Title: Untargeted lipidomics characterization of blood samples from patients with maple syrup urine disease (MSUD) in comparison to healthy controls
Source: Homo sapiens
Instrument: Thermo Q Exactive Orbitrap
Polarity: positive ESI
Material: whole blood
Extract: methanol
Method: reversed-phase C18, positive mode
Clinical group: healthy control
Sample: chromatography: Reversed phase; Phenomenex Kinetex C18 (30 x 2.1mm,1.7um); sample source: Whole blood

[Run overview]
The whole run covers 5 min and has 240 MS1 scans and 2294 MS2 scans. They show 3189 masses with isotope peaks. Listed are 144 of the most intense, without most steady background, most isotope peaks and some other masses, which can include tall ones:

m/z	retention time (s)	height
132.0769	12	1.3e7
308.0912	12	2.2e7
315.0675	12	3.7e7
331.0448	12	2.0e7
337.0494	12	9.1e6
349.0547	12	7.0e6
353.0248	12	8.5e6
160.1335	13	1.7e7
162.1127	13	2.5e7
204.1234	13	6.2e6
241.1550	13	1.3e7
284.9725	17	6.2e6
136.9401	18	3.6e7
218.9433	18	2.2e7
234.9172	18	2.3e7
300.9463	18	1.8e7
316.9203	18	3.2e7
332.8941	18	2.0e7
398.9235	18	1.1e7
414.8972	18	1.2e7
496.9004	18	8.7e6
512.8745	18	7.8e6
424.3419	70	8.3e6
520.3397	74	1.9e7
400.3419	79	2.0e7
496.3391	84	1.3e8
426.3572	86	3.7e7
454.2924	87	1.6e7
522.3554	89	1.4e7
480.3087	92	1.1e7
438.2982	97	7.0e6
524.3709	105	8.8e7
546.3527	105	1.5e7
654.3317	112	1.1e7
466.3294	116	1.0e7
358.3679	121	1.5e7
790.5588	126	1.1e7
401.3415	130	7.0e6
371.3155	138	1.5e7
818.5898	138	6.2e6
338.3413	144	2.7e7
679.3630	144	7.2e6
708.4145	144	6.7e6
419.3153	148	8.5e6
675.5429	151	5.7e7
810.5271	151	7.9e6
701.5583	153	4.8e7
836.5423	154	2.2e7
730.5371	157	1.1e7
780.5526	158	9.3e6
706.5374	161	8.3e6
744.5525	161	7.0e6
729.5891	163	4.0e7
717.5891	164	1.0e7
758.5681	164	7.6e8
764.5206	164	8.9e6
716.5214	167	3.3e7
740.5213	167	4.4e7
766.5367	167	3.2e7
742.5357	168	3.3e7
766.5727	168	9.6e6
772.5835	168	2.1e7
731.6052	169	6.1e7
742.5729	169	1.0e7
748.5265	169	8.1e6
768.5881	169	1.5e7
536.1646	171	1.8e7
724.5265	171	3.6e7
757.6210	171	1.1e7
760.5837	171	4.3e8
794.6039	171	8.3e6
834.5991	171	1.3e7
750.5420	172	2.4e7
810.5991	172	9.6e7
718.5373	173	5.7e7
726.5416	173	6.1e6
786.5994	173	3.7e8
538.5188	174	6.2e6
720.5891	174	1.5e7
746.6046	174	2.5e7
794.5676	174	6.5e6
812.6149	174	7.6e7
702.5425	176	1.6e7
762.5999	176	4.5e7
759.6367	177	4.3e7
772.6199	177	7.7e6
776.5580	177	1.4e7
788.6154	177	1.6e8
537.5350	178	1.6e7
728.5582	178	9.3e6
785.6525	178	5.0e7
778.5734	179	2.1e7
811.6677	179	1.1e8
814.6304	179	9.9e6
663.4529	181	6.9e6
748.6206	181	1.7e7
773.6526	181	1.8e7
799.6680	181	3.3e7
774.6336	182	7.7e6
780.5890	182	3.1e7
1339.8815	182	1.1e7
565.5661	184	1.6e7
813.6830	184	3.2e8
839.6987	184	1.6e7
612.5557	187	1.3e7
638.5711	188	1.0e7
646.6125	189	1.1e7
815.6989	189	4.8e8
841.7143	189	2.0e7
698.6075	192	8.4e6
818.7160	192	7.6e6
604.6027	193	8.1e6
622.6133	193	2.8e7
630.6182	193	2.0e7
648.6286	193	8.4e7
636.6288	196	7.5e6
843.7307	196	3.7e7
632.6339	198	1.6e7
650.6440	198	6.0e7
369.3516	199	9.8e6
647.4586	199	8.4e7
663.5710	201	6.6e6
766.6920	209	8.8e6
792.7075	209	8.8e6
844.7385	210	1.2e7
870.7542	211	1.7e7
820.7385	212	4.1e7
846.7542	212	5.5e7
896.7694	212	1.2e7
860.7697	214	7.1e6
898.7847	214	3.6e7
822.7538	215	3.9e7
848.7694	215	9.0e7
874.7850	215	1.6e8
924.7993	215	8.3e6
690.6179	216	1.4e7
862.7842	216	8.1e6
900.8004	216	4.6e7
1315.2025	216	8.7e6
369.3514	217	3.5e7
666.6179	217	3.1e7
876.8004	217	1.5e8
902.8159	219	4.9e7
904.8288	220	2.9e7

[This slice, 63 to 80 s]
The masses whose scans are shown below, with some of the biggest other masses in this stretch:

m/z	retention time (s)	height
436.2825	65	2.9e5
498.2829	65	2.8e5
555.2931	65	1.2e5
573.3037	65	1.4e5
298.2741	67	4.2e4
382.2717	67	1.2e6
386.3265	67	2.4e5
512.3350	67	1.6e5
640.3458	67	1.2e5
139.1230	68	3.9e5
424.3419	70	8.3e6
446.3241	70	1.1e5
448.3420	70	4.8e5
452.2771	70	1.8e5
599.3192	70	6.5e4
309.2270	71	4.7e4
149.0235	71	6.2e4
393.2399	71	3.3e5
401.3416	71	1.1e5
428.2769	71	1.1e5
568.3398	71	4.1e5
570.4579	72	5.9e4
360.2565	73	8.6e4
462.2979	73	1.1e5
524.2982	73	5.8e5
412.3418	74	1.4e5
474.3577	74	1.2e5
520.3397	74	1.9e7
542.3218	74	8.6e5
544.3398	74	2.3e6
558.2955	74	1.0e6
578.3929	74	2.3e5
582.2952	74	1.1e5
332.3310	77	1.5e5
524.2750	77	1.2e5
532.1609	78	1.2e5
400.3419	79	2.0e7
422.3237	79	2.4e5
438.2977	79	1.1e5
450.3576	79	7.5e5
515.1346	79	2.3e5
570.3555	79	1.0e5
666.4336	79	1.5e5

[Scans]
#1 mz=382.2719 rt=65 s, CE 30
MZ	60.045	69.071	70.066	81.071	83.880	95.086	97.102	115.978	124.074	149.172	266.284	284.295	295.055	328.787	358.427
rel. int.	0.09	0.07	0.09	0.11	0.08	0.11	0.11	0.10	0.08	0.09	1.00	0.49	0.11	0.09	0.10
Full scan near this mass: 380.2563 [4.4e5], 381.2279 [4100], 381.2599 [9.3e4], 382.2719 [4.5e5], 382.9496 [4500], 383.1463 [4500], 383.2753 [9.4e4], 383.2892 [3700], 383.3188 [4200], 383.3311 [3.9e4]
Ion formula C18H41NO5P+; adduct and structure open. This scan alone may not settle the call. Much of the strong signal is not assigned to this ion.

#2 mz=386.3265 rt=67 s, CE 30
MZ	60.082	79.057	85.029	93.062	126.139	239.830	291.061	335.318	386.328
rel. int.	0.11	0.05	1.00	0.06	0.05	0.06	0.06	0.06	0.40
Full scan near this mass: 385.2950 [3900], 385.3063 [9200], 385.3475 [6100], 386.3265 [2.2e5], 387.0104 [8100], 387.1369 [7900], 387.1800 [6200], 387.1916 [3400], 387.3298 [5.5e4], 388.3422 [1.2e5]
Ion formula C22H44NO4+; adduct and structure open. Confidence 0.97. Class: Fatty Acyls.
Peak formulas, by exact mass: 386.328 = C22H44NO4+ precursor; 85.029 = C4H5O2+; 60.082 = C3H10N+

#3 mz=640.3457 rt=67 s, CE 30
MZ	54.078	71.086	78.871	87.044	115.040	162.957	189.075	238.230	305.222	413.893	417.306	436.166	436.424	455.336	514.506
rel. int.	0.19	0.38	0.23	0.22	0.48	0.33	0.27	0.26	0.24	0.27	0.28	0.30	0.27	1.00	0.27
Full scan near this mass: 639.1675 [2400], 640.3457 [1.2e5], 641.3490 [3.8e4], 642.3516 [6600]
Ion formula C29H55NO12P+; adduct and structure open. This scan alone may not settle the call.

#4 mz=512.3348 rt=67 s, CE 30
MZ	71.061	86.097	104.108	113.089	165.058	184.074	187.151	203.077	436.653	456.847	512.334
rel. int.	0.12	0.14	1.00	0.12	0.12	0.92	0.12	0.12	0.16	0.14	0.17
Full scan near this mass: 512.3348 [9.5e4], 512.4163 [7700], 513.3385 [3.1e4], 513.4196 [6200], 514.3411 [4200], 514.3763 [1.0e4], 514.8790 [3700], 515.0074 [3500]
A weak lead: LPC 16:0;O, C24H50NO8P, [M+H]+. Confidence 0.94.
Peak formulas, by exact mass: 512.334 = C24H51NO8P+ precursor; 184.074 = C5H15NO4P+; 165.058 = C12H7N+•; 104.108 = C5H14NO+; 86.097 = C5H12N+

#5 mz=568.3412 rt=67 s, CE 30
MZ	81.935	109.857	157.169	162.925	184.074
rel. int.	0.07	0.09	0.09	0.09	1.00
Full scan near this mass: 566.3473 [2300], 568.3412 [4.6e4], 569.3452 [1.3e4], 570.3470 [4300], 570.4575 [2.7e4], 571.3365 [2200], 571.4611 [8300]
A weak lead: LPC 22:6, C30H50NO7P, [M+H]+. This scan alone may not settle the call. Confidence 0.51.
Peak formulas, by exact mass: 184.074 = C5H15NO4P+

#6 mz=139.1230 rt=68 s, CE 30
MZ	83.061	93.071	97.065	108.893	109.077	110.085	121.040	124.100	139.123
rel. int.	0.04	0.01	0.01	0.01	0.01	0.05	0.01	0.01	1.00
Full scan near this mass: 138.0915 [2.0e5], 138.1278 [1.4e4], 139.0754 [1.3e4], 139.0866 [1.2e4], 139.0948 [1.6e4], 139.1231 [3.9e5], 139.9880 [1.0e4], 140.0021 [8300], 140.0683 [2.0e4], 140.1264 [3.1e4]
Likely formula C8H14N2 ([M+H]+, ion C8H15N2+). Confidence 0.78.
Peak formulas, by exact mass: 139.123 = C8H15N2+ precursor; 109.077 = C6H9N2+; 93.071 = C7H9+; 83.061 = C4H7N2+

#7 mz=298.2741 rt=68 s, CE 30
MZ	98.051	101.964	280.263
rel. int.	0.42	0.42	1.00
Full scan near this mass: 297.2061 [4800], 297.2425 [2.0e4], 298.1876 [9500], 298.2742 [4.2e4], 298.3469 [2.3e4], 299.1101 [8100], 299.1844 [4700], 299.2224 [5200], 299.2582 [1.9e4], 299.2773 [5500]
Tentative composition C18H36NO2+. The spectrum may be mixed.

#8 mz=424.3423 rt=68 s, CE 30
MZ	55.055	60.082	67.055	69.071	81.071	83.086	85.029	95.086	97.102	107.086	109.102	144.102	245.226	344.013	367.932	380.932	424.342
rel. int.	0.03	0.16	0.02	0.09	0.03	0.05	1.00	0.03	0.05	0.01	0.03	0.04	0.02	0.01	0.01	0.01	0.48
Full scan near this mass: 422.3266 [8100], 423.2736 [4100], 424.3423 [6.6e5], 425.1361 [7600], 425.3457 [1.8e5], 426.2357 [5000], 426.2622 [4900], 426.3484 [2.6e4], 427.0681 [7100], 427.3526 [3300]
Ion formula C25H46NO4+; adduct and structure open. Confidence 1.00. Class: Fatty Acyls.
Peak formulas, by exact mass: 424.342 = C25H46NO4+ precursor; 97.102 = C7H13+; 85.029 = C4H5O2+; 83.086 = C6H11+; 69.071 = C5H9+; 60.082 = C3H10N+

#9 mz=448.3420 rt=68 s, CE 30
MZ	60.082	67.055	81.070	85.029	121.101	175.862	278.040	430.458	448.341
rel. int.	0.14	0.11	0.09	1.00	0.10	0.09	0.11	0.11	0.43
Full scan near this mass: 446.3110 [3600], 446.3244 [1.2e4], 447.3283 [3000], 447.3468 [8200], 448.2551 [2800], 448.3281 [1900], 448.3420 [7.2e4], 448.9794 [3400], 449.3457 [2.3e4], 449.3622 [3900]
Ion formula C27H46NO4+; adduct and structure open. Confidence 1.00. Class: Fatty Acyls.
Peak formulas, by exact mass: 448.341 = C27H46NO4+ precursor; 121.101 = C9H13+; 85.029 = C4H5O2+; 81.070 = C6H9+; 67.055 = C5H7+; 60.082 = C3H10N+

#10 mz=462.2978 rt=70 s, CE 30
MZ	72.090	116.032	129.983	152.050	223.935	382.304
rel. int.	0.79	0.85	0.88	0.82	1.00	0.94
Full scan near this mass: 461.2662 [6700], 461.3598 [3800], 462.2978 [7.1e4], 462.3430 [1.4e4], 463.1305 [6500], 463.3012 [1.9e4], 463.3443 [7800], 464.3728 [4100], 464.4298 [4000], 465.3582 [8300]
Ion formula C25H45KNO4+; adduct and structure open. This ion alone may not settle the call. Much of the strong signal is not assigned to this ion.

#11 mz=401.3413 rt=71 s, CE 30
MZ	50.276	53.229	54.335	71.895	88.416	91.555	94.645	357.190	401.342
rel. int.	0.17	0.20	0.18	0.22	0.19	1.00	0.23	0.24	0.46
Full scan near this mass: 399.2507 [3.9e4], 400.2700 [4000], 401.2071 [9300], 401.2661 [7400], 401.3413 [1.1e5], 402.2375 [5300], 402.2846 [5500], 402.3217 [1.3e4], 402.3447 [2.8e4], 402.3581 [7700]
Tentative composition C27H45O2+. This scan alone may not settle the call. Much of the strong signal is not assigned to this ion.

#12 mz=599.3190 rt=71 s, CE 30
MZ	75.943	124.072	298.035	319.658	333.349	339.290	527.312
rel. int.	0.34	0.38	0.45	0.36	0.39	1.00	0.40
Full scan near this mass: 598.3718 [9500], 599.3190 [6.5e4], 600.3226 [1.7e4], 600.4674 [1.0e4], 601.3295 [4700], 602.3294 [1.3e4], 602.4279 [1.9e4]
Tentative composition C27H52O12P+. Much of the strong signal is not assigned to this ion.

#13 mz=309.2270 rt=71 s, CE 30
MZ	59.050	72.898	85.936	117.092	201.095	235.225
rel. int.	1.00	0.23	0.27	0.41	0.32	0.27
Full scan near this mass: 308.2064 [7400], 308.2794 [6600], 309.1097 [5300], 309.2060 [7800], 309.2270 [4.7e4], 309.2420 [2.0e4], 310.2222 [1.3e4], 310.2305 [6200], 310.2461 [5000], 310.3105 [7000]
[M+H]+ of C15H32O6, probably PPG (5), CC(O)COC(C)COC(C)COC(C)COC(C)CO. Confidence 0.72. Class: Organooxygen compounds. The spectrum may be mixed.
Peak formulas, by exact mass: 117.092 = C6H13O2+; 59.050 = C3H7O+
Possible structures for C15H32O6 [M+H]+ (probability): PPG (5), CC(O)COC(C)COC(C)COC(C)COC(C)CO (0.72); CC(O)COC(C)COCC(C)OCC(C)OCC(C)O (0.06); something else (0.22)

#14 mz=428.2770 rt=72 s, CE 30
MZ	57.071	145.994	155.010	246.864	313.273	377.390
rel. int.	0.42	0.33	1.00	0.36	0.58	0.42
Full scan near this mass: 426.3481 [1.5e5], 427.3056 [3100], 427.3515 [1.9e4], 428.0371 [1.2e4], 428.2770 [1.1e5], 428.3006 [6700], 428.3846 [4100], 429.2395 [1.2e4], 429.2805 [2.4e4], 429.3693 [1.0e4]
Tentative composition C19H43NO7P+.

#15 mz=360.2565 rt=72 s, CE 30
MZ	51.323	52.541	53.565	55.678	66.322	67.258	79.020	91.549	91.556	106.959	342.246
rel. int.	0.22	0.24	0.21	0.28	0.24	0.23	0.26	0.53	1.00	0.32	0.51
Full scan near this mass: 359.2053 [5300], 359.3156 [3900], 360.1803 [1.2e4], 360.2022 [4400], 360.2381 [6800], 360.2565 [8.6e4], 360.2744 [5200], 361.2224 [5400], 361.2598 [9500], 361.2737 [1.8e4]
Ion formula C19H38NO3S+; adduct and structure open. This scan alone may not settle the call. Much of the strong signal is not assigned to this ion.

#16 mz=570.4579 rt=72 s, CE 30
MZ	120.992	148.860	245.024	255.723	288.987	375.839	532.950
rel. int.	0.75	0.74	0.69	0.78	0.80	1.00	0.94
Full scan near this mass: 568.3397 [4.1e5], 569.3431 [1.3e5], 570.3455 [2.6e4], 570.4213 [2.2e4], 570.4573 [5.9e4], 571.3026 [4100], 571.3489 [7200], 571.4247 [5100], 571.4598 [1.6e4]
Ion formula C29H64NO9+; adduct and structure open. This scan alone may not settle the call. Much of the strong signal is not assigned to this ion.

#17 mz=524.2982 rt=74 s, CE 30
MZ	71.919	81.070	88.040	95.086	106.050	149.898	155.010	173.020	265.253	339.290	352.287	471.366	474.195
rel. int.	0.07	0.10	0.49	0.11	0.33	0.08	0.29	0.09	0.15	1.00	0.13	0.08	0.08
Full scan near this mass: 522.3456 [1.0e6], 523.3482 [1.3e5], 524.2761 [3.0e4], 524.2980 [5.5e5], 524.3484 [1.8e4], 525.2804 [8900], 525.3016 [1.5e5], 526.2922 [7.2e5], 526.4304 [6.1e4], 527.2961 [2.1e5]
Ion formula C24H47NO9P+; adduct and structure open. This scan alone may not settle the call.

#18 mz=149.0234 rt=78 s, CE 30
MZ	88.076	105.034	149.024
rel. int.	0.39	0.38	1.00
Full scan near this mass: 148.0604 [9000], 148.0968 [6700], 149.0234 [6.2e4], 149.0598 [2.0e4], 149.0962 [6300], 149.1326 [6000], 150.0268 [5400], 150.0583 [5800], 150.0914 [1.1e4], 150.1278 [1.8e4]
Tentative composition C8H5O3+. This scan alone may not settle the call.

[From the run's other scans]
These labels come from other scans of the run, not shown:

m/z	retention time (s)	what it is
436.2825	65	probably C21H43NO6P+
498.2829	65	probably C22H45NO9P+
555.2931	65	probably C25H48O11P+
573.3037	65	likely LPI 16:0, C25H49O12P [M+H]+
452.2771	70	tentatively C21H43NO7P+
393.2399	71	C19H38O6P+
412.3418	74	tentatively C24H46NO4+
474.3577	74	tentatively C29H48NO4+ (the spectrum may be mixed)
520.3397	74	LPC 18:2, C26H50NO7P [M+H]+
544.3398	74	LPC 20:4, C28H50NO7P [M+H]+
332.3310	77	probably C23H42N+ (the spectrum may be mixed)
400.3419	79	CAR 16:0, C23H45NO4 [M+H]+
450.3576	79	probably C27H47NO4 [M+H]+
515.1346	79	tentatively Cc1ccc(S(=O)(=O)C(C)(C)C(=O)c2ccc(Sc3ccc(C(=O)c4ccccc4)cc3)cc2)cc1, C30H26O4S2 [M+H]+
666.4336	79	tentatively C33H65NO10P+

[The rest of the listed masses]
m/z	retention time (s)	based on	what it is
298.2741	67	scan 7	tentatively C18H36NO2+ (the spectrum may be mixed)
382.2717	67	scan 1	probably C18H41NO5P+ (the spectrum may be mixed)
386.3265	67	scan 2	C22H44NO4+
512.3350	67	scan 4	tentatively LPC 16:0;O, C24H50NO8P [M+H]+
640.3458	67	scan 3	probably C29H55NO12P+
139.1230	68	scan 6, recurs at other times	probably C8H14N2 [M+H]+ (perhaps background, or a peak's tail)
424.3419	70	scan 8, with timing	probably [M+H]+ of the molecule that gives 462.2979 (C25H45NO4)
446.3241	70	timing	probably [M+Na]+ of the molecule that gives 462.2979 (C25H45NO4)
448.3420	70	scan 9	C27H46NO4+
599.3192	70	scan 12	tentatively C27H52O12P+ (the spectrum may be mixed)
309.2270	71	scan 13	likely PPG (5), C15H32O6 [M+H]+ (the spectrum may be mixed), usually a lab contaminant
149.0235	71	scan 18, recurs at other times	tentatively C8H5O3+ (perhaps background, or a peak's tail)
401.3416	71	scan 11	tentatively C27H45O2+ (the spectrum may be mixed)
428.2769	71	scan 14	tentatively C19H43NO7P+
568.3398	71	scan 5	tentatively LPC 22:6, C30H50NO7P [M+H]+
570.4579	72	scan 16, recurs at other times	probably C29H64NO9+ (the spectrum may be mixed) (perhaps background, or a peak's tail)
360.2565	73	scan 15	probably C19H38NO3S+ (the spectrum may be mixed)
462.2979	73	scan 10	probably C25H45KNO4+ (the spectrum may be mixed), which with 424.3419 and 446.3241 fits [M+K]+ of C25H45NO4
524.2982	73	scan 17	probably C24H47NO9P+
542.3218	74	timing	probably [M+Na]+ of the molecule that gives 520.3397 (LPC 18:2)
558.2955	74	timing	probably [M+K]+ of the molecule that gives 520.3397 (LPC 18:2)
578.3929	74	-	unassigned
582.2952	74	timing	probably [M+K]+ of the molecule that gives 544.3398 (LPC 20:4)
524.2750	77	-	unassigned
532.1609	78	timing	probably [M+NH4]+ of the molecule that gives 515.1346 (C30H26O4S2)
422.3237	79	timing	probably [M+Na]+ of the molecule that gives 400.3419 (CAR 16:0)
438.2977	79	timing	probably [M+K]+ of the molecule that gives 400.3419 (CAR 16:0)
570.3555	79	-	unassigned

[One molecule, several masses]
- At 73 s, 3 masses probably come from one molecule, C25H45NO4: 462.2979 [M+K]+, 424.3419 [M+H]+ and 446.3241 [M+Na]+.
- At 74 s, 3 masses probably come from one molecule, LPC 18:2 (C26H50NO7P): 520.3397 [M+H]+, 542.3218 [M+Na]+ and 558.2955 [M+K]+.
- At 74 s, 2 masses probably come from one molecule, LPC 20:4 (C28H50NO7P): 544.3398 [M+H]+ and 582.2952 [M+K]+.
- At 79 s, 3 masses probably come from one molecule, CAR 16:0 (C23H45NO4): 400.3419 [M+H]+, 422.3237 [M+Na]+ and 438.2977 [M+K]+.
- At 79 s, 2 masses probably come from one molecule, tentatively Cc1ccc(S(=O)(=O)C(C)(C)C(=O)c2ccc(Sc3ccc(C(=O)c4ccccc4)cc3)cc2)cc1 (C30H26O4S2): 515.1346 [M+H]+ and 532.1609 [M+NH4]+.